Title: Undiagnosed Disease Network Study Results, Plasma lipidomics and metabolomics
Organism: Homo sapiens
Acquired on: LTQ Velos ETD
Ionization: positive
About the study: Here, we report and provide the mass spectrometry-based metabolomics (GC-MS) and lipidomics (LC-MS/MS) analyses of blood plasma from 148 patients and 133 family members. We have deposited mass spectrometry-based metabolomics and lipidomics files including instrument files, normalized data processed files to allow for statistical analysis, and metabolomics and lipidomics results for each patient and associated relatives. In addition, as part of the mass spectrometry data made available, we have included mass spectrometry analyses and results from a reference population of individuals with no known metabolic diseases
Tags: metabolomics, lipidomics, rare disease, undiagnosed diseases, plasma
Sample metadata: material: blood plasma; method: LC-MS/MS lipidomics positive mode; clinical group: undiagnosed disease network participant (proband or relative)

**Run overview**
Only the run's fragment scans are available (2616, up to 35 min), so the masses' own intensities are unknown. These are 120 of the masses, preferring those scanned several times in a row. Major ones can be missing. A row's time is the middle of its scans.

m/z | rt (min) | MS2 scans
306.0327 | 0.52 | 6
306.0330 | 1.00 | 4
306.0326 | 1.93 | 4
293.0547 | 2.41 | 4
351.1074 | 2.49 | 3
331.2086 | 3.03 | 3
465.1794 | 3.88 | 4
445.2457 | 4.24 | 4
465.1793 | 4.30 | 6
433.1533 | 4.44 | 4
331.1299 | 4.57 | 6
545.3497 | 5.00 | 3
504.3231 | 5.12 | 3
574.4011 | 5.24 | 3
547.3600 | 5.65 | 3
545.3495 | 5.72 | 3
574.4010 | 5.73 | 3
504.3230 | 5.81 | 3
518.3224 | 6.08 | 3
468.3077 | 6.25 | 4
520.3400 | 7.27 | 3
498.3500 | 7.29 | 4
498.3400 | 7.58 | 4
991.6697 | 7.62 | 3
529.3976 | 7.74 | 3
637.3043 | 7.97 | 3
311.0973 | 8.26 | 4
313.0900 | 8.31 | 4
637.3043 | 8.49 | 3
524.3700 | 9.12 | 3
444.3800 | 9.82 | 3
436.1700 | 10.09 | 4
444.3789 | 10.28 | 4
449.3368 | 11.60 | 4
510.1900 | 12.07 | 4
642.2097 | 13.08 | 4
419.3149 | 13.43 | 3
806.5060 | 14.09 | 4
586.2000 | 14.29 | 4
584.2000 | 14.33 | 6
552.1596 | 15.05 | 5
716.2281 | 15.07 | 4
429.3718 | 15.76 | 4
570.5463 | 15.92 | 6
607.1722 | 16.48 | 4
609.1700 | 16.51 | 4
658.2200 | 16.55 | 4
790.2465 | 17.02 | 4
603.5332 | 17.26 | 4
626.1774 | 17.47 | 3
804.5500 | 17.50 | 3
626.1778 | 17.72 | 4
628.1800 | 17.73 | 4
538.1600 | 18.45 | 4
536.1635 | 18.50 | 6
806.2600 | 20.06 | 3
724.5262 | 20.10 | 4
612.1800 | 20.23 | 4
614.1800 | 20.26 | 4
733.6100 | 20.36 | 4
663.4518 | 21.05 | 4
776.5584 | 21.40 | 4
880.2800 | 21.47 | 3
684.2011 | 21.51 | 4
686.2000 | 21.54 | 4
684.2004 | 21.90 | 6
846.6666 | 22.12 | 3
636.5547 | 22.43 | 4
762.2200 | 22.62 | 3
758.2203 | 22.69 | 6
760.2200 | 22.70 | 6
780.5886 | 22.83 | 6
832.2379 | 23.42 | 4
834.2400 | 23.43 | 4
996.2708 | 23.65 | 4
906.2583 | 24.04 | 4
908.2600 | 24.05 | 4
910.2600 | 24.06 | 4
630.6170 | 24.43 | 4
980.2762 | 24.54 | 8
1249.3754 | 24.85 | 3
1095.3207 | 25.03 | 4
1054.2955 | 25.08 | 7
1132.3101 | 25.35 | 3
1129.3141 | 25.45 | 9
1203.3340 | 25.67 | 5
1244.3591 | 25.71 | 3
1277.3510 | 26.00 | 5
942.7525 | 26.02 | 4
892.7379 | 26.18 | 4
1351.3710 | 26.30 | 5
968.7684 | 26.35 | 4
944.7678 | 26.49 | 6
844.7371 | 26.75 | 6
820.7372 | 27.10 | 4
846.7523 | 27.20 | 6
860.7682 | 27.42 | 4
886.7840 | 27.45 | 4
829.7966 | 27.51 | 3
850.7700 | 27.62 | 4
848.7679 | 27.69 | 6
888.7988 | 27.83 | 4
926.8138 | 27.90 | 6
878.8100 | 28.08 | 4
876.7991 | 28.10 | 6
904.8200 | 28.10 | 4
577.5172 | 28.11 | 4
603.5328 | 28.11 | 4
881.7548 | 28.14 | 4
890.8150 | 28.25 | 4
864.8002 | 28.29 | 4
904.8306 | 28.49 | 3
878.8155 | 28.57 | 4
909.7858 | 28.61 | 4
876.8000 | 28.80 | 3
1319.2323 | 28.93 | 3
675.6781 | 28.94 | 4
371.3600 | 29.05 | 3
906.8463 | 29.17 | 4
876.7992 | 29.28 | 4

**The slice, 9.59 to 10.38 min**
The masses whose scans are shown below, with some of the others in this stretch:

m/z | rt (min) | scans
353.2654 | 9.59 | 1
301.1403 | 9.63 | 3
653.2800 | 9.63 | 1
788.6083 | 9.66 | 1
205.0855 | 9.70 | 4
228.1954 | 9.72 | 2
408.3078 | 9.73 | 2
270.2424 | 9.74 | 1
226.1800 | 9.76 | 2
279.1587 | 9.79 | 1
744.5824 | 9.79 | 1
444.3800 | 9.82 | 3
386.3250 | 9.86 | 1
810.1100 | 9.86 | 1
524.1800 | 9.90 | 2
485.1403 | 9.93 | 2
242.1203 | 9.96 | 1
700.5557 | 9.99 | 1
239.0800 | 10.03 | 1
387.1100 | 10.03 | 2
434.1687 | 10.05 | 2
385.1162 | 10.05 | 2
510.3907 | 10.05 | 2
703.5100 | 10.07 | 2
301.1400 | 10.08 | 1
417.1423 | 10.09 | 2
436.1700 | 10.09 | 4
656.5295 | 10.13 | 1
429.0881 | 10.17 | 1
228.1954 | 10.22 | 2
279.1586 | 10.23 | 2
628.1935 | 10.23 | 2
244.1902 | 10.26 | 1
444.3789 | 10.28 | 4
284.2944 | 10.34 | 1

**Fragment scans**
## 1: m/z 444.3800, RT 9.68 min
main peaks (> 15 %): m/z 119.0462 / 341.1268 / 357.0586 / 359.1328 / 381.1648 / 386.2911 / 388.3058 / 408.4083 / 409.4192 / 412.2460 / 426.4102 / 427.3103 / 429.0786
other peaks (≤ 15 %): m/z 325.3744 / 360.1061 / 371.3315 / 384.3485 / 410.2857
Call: Likely siloxane background ion. This scan alone may not settle the call.

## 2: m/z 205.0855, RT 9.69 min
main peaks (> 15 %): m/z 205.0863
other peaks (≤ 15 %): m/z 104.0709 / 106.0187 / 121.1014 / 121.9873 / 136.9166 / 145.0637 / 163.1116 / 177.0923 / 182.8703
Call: Tentative composition C12H13O3+. This scan alone may not settle the call.

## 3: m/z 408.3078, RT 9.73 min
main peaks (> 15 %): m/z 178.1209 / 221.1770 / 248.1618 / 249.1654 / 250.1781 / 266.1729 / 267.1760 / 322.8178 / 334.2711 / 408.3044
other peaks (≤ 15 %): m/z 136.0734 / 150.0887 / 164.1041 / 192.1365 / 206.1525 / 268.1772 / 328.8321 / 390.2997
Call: Tentative composition C22H43NNaO4+. Another ion of the same compound would help confirm this.
Peaks: 136.0734 C6H11NNaO+; 150.0887 C7H13NNaO+; 164.1041 C8H15NNaO+; 178.1209 C9H17NNaO+; 192.1365 C10H19NNaO+; 221.1770 C14H23NO+•; 248.1618 C13H23NNaO2+; 250.1781 C13H25NNaO2+; 266.1729 C13H25NNaO3+; 334.2711 C19H37NNaO2+; 408.3044 C22H43NNaO4+ precursor

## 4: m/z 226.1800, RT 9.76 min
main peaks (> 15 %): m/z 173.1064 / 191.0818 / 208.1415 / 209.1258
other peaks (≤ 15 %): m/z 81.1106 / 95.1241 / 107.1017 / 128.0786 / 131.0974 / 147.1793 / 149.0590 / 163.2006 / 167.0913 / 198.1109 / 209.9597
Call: The ion is C13H24NO2+. This scan alone may not settle the call. Much of the strong signal is not assigned to this ion.

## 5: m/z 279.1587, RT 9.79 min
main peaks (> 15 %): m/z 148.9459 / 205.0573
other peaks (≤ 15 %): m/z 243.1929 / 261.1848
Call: Tentative composition C16H23O4+. Much of the strong signal is not assigned to this ion.

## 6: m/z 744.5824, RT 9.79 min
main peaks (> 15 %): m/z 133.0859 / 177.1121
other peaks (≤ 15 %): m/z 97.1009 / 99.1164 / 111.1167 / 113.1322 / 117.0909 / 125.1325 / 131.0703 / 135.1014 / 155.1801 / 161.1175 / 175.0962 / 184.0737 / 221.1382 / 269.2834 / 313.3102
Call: [M+NH4]+ of C38H78O12; a weak lead is CCCCCCCCCCCCCCCCOCCOCCOCCOCCOCCOCCOCCOCCOCCOCCOCCO or something close to it. Class: Organooxygen compounds.
Peaks: 97.1009 C7H13+; 111.1167 C8H15+; 117.0909 C6H13O2+; 131.0703 C6H11O3+; 133.0859 C6H13O3+; 177.1121 C8H17O4+

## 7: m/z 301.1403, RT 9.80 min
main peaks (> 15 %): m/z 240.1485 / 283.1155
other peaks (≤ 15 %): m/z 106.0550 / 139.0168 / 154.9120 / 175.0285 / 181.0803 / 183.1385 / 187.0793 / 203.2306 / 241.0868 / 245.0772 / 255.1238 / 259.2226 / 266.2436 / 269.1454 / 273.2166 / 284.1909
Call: Tentative composition C16H22NaO4+.
Structure candidates for C16H22O4 [M+Na]+, most likely first: 0.38 Dibutyl phthalate, CCCCOC(=O)c1ccccc1C(=O)OCCCC; 0.62 not listed
Peaks: 240.1485 C15H21NaO+•

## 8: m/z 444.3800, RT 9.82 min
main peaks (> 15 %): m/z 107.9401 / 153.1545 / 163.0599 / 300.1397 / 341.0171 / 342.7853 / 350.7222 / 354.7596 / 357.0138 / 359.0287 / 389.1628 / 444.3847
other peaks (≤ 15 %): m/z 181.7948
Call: Likely siloxane background ion.

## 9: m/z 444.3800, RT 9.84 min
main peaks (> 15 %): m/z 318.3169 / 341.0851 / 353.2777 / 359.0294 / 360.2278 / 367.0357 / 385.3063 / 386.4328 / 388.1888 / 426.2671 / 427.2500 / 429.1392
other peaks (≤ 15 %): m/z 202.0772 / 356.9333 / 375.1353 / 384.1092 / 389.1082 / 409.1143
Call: Likely siloxane background ion. This scan alone may not settle the call.

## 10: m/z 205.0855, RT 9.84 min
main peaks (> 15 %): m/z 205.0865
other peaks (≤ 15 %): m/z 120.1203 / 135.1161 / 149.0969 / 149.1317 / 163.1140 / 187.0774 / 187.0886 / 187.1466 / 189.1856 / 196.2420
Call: Tentative composition C12H13O3+.

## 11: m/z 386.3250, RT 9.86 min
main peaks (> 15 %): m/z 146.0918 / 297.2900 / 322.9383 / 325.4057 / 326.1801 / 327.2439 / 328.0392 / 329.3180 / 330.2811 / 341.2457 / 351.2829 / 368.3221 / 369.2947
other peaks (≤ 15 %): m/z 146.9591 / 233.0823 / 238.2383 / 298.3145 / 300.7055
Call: Tentative composition C22H44NO4+. This scan alone may not settle the call.

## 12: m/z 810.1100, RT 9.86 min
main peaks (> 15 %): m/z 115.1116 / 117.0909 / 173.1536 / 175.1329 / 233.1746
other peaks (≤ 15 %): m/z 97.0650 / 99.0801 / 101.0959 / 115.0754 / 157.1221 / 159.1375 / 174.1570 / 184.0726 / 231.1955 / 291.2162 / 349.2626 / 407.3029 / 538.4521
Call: Fragments with one fitting formula: 173.1536 C10H21O2+, 117.0909 C6H13O2+, 115.1116 C7H15O+, 115.0754 C6H11O2+, 101.0959 C6H13O+. No formula scored well. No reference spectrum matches.

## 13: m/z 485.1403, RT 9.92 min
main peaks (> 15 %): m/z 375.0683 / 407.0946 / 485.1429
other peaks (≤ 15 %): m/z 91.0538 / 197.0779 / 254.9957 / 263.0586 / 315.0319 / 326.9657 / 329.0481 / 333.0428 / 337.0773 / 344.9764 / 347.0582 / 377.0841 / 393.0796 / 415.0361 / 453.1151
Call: Mass differences fit C6H6 to 407.0946. Ranked ion formulas (unconfirmed): C21H29N2O7S2+ 0.39. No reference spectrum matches.

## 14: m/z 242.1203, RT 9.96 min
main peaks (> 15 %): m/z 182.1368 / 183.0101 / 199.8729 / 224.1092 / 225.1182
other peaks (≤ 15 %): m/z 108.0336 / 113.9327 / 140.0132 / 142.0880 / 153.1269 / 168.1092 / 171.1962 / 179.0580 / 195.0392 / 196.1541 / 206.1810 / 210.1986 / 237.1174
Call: Tentative composition C12H20NO2S+.

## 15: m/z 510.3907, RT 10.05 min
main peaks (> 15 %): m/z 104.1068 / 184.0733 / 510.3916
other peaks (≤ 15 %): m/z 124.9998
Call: Likely the lipid LPC O-18:0 (C26H56NO6P, [M+H]+).
Peaks: 104.1068 C5H14NO+; 184.0733 C5H15NO4P+; 510.3916 C26H57NO6P+ precursor

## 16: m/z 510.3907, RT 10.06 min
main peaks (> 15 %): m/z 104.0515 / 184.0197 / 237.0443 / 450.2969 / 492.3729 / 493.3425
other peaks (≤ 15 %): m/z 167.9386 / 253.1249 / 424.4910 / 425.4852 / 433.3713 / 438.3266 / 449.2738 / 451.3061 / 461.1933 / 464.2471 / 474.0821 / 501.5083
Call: Tentative composition C26H57NO6P+.

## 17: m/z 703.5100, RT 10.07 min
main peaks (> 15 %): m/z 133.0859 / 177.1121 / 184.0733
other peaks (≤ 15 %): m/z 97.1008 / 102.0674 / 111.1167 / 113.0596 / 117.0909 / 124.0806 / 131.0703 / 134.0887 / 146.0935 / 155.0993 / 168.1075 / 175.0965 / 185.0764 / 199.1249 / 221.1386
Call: Fragments with one fitting formula: 133.0859 C6H13O3+, 131.0703 C6H11O3+, 117.0909 C6H13O2+. No formula scored well. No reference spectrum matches.

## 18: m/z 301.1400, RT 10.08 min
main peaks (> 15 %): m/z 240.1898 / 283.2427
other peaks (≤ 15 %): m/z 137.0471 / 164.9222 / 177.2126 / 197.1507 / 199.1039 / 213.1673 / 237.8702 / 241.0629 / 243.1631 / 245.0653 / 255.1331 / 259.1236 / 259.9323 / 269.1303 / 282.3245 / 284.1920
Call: Tentative composition C16H22NaO4+. This scan alone may not settle the call.

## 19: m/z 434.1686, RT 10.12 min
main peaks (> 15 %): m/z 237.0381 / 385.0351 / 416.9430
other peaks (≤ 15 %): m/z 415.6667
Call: Tentative composition C22H26F2N3O2S+. This scan alone may not settle the call. Much of the strong signal is not assigned to this ion.

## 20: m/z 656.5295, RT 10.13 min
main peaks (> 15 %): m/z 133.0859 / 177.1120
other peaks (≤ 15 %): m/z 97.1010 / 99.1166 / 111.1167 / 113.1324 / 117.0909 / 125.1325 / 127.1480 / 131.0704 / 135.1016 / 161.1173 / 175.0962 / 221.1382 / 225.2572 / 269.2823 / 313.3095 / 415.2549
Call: [M+NH4]+ of C34H70O10; a weak lead is CCCCCCCCCCCCCCCCOCCOCCOCCOCCOCCOCCOCCOCCOCCO or something close to it. Class: Organooxygen compounds.
Peaks: 97.1010 C7H13+; 111.1167 C8H15+; 117.0909 C6H13O2+

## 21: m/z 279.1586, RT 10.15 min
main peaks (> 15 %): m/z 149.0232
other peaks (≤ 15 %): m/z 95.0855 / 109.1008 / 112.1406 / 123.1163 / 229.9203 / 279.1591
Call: [M+H]+ of C16H22O4; a weak lead is Dibutyl phthalate, CCCCOC(=O)c1ccccc1C(=O)OCCCC or something close to it. Class: Benzene and substituted derivatives.
Peaks: 149.0232 C8H5O3+; 279.1591 C16H23O4+ precursor

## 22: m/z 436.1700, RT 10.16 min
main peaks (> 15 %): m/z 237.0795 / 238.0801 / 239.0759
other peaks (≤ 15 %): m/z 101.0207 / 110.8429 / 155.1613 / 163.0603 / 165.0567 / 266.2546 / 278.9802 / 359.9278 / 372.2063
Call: Fragments with one fitting formula: 163.0603 C6H11O5+. Ranked ion formulas (unconfirmed): C16H32NNaO9P+ 0.40. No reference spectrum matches.

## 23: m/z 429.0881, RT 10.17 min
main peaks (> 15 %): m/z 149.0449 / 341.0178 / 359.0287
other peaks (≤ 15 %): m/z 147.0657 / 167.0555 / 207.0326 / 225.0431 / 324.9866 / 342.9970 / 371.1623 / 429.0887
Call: Likely siloxane background ion.

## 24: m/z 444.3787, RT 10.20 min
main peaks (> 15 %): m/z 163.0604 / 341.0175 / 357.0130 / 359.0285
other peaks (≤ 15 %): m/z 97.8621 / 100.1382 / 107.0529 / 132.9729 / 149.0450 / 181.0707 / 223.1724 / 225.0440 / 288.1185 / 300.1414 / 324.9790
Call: Likely siloxane background ion.

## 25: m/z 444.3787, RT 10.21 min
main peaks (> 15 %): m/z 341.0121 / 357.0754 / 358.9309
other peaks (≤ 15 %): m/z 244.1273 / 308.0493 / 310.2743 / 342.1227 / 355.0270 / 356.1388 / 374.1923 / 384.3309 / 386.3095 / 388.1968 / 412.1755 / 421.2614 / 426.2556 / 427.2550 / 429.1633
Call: Likely siloxane background ion. This scan alone may not settle the call.

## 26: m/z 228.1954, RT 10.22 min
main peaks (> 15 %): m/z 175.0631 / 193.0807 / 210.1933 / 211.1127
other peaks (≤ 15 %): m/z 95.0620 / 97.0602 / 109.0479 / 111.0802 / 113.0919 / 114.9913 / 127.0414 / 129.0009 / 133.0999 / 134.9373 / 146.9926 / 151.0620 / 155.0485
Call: Tentative composition C13H26NO2+. This scan alone may not settle the call. Much of the strong signal is not assigned to this ion.

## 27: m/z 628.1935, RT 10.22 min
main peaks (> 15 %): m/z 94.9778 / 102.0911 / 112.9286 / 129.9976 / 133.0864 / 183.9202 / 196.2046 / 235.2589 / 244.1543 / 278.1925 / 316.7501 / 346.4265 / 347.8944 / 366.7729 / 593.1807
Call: Likely siloxane background ion. This scan alone may not settle the call.

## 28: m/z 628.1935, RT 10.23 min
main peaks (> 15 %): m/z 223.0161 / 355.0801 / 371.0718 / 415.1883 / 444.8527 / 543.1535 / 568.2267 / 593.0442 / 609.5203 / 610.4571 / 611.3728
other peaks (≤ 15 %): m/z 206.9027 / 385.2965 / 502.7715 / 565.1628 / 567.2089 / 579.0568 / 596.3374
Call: Likely siloxane background ion. This scan alone may not settle the call.

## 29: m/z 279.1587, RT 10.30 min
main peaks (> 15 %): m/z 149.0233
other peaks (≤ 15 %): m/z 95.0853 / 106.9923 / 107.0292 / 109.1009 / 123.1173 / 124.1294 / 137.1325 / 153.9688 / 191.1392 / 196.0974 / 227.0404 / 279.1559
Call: [M+H]+ of C16H22O4; a weak lead is Dibutyl phthalate, CCCCOC(=O)c1ccccc1C(=O)OCCCC or something close to it. Class: Benzene and substituted derivatives.
Peaks: 149.0233 C8H5O3+; 279.1559 C16H23O4+ precursor

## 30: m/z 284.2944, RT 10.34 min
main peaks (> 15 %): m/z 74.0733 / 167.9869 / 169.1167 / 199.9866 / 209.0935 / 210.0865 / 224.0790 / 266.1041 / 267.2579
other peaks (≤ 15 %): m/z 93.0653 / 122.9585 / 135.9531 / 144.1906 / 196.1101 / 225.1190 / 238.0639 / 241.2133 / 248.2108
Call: Tentative composition C18H38NO+.

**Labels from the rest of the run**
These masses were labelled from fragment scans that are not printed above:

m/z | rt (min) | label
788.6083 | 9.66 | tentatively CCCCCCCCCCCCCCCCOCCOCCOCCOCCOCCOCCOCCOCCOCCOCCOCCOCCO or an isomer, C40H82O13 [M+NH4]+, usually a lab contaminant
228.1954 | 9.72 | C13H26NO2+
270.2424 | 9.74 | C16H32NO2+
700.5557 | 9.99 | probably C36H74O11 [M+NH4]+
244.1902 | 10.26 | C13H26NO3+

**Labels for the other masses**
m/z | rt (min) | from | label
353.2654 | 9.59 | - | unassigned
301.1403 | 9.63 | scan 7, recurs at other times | tentatively C16H22NaO4+ (perhaps background, or a peak's tail)
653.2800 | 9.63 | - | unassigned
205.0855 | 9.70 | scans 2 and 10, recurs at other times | tentatively C12H13O3+ (perhaps background, or a peak's tail)
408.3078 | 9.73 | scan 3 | tentatively C22H43NNaO4+
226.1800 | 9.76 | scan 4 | probably C13H24NO2+ (the spectrum may be mixed)
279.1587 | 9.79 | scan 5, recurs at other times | tentatively C16H23O4+ (the spectrum may be mixed) (perhaps background, or a peak's tail)
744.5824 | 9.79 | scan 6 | tentatively CCCCCCCCCCCCCCCCOCCOCCOCCOCCOCCOCCOCCOCCOCCOCCOCCO or an isomer, C38H78O12 [M+NH4]+, usually a lab contaminant
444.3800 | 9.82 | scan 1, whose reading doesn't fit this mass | unassigned
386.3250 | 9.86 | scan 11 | tentatively C22H44NO4+
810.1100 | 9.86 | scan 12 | unassigned
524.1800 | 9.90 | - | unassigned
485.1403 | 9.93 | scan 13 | unassigned
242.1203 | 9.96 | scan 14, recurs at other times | tentatively C12H20NO2S+ (perhaps background, or a peak's tail)
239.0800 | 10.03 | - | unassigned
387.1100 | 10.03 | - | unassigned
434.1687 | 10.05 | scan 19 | tentatively C22H26F2N3O2S+ (the spectrum may be mixed)
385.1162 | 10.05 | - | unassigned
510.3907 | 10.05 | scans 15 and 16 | likely LPC O-18:0, C26H56NO6P [M+H]+
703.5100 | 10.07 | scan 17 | unassigned
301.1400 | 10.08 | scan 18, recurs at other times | tentatively C16H22NaO4+ (perhaps background, or a peak's tail)
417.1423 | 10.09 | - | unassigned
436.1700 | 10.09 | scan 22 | unassigned
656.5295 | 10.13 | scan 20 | tentatively CCCCCCCCCCCCCCCCOCCOCCOCCOCCOCCOCCOCCOCCOCCO or an isomer, C34H70O10 [M+NH4]+, usually a lab contaminant
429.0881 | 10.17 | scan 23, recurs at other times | probably a siloxane background ion (perhaps background, or a peak's tail)
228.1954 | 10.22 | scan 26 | tentatively C13H26NO2+ (the spectrum may be mixed)
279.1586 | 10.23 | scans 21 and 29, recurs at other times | tentatively Dibutyl phthalate or an isomer, C16H22O4 [M+H]+, usually a lab contaminant (perhaps background, or a peak's tail)
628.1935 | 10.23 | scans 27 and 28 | probably a siloxane background ion
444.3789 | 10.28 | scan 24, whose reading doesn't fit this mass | unassigned
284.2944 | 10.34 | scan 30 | tentatively C18H38NO+